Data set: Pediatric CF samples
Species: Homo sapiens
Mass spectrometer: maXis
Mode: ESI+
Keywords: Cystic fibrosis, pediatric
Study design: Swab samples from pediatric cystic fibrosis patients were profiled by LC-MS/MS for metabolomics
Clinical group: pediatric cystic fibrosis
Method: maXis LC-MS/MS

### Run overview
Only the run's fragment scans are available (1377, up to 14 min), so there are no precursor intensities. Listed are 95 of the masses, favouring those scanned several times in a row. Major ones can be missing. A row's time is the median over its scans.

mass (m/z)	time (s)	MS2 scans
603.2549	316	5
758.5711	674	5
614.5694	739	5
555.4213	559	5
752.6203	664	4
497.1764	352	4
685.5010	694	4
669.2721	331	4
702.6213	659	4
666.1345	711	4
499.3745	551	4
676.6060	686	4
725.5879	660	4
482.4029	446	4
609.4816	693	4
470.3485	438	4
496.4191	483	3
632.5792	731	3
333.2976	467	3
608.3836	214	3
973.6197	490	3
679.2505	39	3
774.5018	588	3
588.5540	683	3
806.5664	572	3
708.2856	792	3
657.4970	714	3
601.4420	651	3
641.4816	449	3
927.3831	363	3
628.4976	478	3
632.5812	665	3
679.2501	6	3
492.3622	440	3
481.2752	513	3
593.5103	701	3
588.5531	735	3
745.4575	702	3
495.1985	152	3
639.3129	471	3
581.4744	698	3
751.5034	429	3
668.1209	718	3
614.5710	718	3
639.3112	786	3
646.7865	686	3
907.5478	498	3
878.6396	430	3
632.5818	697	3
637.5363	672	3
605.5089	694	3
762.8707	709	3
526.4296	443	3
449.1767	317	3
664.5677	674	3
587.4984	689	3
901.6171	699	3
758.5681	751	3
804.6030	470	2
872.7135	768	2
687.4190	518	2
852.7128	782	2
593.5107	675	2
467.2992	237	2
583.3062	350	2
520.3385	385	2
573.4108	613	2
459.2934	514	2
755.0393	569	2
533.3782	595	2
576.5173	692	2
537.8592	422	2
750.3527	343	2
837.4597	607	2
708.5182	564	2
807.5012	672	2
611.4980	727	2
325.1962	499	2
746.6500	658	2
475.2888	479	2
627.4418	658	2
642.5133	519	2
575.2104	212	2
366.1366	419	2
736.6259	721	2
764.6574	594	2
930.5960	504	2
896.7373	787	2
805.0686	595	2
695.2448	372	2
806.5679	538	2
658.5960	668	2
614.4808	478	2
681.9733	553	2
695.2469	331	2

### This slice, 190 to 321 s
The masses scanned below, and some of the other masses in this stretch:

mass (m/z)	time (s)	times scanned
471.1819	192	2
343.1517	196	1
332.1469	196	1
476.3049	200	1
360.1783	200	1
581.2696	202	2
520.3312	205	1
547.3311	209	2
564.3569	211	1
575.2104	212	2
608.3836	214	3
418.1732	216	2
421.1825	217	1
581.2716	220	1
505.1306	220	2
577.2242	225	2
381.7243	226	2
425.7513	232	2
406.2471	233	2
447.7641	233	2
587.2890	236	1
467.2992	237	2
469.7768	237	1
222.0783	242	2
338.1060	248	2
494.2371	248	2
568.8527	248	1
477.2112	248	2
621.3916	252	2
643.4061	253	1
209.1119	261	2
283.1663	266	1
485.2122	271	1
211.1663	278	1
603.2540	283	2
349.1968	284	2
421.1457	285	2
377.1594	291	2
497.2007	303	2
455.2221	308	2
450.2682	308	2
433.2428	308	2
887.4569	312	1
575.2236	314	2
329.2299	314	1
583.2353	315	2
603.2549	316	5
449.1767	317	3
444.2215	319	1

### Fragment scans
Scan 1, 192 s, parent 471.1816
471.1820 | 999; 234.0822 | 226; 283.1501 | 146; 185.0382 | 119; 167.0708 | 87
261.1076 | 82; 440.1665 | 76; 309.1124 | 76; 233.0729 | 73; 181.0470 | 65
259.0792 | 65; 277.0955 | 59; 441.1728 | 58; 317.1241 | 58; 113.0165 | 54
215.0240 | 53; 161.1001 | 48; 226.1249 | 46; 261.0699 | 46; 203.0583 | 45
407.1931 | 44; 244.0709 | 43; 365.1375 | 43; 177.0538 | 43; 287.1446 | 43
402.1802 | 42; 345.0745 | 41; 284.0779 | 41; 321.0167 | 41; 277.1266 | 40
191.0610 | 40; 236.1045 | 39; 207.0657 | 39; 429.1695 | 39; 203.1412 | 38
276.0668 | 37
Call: Ion formula probably C20H32NaO11+. The call may need more than this one scan.

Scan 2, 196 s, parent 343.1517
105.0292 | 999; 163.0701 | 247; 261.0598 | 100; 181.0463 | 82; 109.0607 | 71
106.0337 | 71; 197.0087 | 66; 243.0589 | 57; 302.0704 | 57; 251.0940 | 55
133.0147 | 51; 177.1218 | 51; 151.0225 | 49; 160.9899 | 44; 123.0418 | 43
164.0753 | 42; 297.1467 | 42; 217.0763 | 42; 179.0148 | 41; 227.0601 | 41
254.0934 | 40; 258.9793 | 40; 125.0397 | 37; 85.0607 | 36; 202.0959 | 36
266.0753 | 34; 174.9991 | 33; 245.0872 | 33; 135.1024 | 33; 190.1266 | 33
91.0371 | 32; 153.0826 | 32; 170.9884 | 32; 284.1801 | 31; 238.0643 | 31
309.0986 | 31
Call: Ion formula probably C20H23O5+. Some main peaks are unassigned, so the spectrum may be mixed.

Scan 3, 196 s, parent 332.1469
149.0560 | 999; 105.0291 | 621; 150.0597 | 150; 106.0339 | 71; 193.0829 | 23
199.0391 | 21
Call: Composition C18H22NO5+; not identified further. A better scan would help confirm this. Some main peaks are unassigned, so the spectrum may be mixed.

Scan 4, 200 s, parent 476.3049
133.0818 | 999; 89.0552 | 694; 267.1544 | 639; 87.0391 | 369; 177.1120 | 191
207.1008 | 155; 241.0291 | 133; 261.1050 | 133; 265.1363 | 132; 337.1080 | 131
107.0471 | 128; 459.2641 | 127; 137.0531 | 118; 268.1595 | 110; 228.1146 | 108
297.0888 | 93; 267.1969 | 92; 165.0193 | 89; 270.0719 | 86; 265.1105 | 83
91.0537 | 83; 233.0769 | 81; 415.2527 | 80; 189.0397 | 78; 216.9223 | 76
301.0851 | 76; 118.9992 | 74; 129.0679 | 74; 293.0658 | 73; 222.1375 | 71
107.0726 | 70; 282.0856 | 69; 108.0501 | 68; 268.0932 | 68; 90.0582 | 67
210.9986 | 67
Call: Ion formula probably C20H46NO11+. A better scan would help confirm this. Some main peaks are unassigned, so the spectrum may be mixed.

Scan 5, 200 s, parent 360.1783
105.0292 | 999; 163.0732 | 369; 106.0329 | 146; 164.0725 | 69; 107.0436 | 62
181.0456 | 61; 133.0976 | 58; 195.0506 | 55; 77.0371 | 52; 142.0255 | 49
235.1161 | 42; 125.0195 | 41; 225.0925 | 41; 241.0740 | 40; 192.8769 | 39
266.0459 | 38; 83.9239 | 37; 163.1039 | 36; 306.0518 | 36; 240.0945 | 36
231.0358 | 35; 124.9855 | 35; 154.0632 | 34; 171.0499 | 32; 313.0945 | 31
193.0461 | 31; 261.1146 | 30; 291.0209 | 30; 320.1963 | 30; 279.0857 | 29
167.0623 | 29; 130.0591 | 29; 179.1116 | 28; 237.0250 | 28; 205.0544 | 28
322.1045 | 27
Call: Composition C20H26NO5+; not identified further. A better scan would help confirm this. Some main peaks are unassigned, so the spectrum may be mixed.

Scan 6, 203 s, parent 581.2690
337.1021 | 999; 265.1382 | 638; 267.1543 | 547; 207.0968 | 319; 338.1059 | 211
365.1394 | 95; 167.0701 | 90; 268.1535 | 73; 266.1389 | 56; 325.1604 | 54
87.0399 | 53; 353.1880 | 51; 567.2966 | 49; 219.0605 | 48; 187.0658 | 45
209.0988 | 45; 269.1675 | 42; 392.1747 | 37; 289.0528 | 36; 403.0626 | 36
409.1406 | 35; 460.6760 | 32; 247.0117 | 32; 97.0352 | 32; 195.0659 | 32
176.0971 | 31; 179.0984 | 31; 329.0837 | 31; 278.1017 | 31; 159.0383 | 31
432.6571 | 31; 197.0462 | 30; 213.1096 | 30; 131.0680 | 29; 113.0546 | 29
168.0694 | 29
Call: Ion formula probably C31H42NaO9+. A better scan would help confirm this.

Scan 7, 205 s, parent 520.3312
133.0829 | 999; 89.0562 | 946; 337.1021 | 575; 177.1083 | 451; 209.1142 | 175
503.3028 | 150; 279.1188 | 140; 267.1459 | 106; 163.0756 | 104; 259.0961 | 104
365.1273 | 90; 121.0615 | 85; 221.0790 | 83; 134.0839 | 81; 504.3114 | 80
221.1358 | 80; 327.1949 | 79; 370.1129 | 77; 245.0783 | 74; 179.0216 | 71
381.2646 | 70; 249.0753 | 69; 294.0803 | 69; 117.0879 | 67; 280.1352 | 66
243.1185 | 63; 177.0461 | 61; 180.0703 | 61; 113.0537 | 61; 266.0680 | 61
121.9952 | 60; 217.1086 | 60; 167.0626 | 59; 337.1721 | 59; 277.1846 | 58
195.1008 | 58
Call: Composition C22H50NO12+; not identified further. Some main peaks are unassigned, so the spectrum may be mixed.

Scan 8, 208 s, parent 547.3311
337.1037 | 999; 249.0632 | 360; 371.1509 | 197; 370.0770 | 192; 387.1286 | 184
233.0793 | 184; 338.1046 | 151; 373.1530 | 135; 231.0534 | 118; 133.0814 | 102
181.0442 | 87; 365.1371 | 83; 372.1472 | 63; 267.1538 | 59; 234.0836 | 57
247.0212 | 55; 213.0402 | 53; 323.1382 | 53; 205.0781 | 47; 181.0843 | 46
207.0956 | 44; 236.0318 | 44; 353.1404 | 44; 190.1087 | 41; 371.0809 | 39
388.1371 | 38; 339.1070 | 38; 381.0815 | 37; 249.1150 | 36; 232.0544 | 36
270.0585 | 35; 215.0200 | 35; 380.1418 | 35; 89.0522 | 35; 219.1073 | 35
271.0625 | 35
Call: Ion formula probably C24H51O13+. This ion alone may not settle the call. Some main peaks are unassigned, so the spectrum may be mixed.

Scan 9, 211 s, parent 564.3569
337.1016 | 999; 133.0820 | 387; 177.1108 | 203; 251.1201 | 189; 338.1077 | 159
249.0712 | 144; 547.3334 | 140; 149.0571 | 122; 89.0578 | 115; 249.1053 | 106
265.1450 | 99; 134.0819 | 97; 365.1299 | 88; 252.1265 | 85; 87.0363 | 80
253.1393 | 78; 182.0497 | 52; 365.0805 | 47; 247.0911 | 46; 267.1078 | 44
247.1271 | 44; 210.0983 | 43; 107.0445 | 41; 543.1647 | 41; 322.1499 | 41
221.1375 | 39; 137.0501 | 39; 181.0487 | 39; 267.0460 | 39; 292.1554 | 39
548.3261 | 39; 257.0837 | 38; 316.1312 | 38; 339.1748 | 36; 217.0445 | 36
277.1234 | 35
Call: Ion formula probably C24H54NO13+. A better scan would help confirm this. Some main peaks are unassigned, so the spectrum may be mixed.

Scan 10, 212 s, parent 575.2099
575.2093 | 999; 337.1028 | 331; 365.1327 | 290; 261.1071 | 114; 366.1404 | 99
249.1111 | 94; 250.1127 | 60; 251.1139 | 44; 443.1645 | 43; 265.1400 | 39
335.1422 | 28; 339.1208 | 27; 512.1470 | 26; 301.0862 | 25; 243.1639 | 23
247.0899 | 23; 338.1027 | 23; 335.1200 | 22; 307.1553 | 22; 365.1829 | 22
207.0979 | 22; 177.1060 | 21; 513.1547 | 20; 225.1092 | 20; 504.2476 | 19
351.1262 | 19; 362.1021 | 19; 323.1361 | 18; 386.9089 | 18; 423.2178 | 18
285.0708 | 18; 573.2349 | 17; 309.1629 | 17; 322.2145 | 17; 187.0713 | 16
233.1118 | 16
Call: Ion formula probably C27H36NaO12+. This ion alone may not settle the call.

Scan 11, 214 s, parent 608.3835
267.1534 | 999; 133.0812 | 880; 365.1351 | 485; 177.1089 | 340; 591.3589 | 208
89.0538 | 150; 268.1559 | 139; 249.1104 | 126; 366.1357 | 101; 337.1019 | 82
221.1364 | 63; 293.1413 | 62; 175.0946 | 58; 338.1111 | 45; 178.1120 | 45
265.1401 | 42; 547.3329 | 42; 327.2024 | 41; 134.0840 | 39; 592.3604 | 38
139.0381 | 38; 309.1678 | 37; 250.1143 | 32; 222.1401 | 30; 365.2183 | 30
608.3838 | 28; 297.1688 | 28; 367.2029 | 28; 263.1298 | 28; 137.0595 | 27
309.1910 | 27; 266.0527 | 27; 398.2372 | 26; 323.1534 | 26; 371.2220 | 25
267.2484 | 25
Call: Composition C26H58NO14+; not identified further. A better scan would help confirm this. Some main peaks are unassigned, so the spectrum may be mixed.

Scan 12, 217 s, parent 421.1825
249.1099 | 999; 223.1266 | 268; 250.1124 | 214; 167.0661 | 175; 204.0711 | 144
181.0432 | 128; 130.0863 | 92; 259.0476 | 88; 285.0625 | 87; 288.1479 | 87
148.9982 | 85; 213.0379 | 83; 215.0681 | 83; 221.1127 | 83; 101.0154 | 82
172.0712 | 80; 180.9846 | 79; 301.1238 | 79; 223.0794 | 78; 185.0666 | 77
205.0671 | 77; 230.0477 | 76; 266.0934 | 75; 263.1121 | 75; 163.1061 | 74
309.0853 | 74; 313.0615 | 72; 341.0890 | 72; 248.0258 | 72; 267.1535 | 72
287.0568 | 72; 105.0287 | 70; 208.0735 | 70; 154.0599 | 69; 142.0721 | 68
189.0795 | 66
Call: Small ions: 154.0599 C6H8N3O2+, 130.0863 C6H12NO2+.

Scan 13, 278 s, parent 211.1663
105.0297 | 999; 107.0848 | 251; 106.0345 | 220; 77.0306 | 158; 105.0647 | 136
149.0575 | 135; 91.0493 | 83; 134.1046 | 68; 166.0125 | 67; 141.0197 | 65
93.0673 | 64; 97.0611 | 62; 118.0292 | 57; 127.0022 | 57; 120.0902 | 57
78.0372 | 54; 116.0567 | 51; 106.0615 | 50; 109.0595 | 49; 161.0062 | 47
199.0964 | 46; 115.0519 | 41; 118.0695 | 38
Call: No confident match or formula.

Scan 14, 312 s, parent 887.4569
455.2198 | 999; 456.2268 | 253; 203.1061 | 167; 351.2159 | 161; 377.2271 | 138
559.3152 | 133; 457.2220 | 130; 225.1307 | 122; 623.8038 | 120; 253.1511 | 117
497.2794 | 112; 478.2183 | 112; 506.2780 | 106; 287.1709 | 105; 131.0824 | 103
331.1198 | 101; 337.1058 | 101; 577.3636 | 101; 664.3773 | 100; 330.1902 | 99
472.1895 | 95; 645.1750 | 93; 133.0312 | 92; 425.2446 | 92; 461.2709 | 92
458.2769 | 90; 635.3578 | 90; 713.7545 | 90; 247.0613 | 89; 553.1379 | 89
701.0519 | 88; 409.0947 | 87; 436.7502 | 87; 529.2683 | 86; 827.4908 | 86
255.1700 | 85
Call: Ion formula probably C42H72NaO18+.
Peak assignments: 203.1061 C13H15O2+; 255.1700 C16H24NaO+; 337.1058 C20H17O5+; 351.2159 C20H31O5+; 635.3578 C29H56NaO13+; 664.3773 C34H57NaO11+•

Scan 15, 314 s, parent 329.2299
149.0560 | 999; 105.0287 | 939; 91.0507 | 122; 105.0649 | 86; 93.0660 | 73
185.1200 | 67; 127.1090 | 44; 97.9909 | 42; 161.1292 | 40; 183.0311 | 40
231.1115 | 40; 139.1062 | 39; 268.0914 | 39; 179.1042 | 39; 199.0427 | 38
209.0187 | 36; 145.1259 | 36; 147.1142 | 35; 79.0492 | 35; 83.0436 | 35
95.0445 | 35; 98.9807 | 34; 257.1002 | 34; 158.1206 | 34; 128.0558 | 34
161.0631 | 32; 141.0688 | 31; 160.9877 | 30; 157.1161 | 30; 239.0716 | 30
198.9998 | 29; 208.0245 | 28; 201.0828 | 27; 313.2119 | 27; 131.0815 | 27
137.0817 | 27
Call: Ion formula probably C18H33O5+. A better scan would help confirm this. Some main peaks are unassigned, so the spectrum may be mixed.

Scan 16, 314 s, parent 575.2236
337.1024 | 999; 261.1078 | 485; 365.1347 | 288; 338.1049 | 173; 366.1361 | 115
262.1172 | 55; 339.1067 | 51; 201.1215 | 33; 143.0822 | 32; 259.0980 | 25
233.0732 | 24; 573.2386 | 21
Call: Ion formula probably C31H36NaO9+.
Peak assignments: 261.1078 C13H18NaO4+; 337.1024 C18H18NaO5+; 365.1347 C20H22NaO5+

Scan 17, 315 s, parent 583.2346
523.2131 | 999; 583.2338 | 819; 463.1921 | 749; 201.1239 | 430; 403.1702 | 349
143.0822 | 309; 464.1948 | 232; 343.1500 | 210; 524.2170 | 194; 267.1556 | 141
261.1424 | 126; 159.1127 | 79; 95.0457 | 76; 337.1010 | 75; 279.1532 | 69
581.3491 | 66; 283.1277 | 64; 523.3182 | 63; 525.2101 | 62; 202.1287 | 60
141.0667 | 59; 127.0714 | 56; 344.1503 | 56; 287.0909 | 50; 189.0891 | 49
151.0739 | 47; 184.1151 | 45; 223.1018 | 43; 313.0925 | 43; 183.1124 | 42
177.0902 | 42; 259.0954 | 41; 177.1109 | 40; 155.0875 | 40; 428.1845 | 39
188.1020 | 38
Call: Likely formula C26H40O13 ([M+Na]+, ion C26H40NaO13+).
Peak assignments: 95.0457 C4H8NaO+; 177.0902 C11H13O2+; 177.1109 C8H17O4+; 201.1239 C12H18NaO+; 259.0954 C15H15O4+; 267.1556 C13H24NaO4+; 287.0909 C16H15O5+; 313.0925 C14H17O8+; 343.1500 C18H24NaO5+; 403.1702 C20H28NaO7+; 463.1921 C22H32NaO9+; 523.2131 C24H36NaO11+ loss of C2H4O2; 583.2338 precursor

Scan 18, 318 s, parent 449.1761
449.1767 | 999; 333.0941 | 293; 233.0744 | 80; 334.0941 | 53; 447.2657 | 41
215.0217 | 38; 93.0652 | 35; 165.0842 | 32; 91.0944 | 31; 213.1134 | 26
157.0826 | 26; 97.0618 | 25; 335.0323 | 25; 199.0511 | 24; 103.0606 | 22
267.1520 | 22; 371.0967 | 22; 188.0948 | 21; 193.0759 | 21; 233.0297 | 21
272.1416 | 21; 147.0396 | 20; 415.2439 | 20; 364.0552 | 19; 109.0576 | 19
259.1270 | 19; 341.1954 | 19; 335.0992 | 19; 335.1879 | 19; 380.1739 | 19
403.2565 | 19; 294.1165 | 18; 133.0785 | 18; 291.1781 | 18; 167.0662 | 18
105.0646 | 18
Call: Ion formula probably C21H30NaO9+. A better scan would help confirm this.

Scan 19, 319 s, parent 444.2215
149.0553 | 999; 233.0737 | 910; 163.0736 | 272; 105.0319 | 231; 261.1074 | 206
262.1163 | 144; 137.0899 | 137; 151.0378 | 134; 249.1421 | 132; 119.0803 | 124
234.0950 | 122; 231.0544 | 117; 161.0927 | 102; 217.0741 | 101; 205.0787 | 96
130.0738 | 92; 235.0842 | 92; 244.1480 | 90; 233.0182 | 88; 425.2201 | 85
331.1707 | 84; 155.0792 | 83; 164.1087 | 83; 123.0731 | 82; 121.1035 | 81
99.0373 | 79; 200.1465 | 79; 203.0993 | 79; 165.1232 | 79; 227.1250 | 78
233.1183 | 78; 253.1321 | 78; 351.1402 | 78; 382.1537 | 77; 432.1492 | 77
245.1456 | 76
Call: Ion formula probably C21H34NO9+. This ion alone may not settle the call. Some main peaks are unassigned, so the spectrum may be mixed.

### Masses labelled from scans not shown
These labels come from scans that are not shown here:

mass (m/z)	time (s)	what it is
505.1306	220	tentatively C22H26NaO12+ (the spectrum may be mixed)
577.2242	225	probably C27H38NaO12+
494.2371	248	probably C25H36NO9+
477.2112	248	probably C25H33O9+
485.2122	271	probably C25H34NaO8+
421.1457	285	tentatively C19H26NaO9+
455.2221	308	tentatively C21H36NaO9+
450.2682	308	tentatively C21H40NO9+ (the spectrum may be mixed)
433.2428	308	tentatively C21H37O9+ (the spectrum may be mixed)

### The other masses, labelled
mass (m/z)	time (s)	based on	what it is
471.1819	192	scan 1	tentatively C20H32NaO11+
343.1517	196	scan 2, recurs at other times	tentatively C20H23O5+ (the spectrum may be mixed) (perhaps background, or a peak's tail)
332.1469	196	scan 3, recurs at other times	probably C18H22NO5+ (the spectrum may be mixed) (perhaps background, or a peak's tail)
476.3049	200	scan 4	tentatively C20H46NO11+ (the spectrum may be mixed), in a PEG-type series, so probably a contaminant
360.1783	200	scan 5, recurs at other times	probably C20H26NO5+ (the spectrum may be mixed) (perhaps background, or a peak's tail)
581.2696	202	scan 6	tentatively C31H42NaO9+
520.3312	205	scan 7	probably C22H50NO12+ (the spectrum may be mixed), in a PEG-type series, so probably a contaminant
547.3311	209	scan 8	tentatively C24H51O13+ (the spectrum may be mixed)
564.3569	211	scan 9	tentatively C24H54NO13+ (the spectrum may be mixed), in a PEG-type series, so probably a contaminant
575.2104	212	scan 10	tentatively C27H36NaO12+
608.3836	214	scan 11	probably C26H58NO14+ (the spectrum may be mixed), in a PEG-type series, so probably a contaminant
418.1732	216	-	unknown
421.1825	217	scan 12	unknown
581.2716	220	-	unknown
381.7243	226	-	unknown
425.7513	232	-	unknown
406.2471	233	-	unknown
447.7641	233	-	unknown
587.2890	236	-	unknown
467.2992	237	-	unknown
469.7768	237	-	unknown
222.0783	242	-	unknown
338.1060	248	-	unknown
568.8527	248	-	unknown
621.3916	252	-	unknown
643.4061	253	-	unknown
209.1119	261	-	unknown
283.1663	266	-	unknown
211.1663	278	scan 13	unknown
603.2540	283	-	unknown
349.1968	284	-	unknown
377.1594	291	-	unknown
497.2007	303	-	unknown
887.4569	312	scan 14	tentatively C42H72NaO18+
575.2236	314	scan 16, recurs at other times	tentatively C31H36NaO9+ (perhaps background, or a peak's tail)
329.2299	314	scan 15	tentatively C18H33O5+ (the spectrum may be mixed)
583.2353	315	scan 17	probably C26H40O13 [M+Na]+
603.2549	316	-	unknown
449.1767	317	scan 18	tentatively C21H30NaO9+
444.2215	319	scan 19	tentatively C21H34NO9+ (the spectrum may be mixed)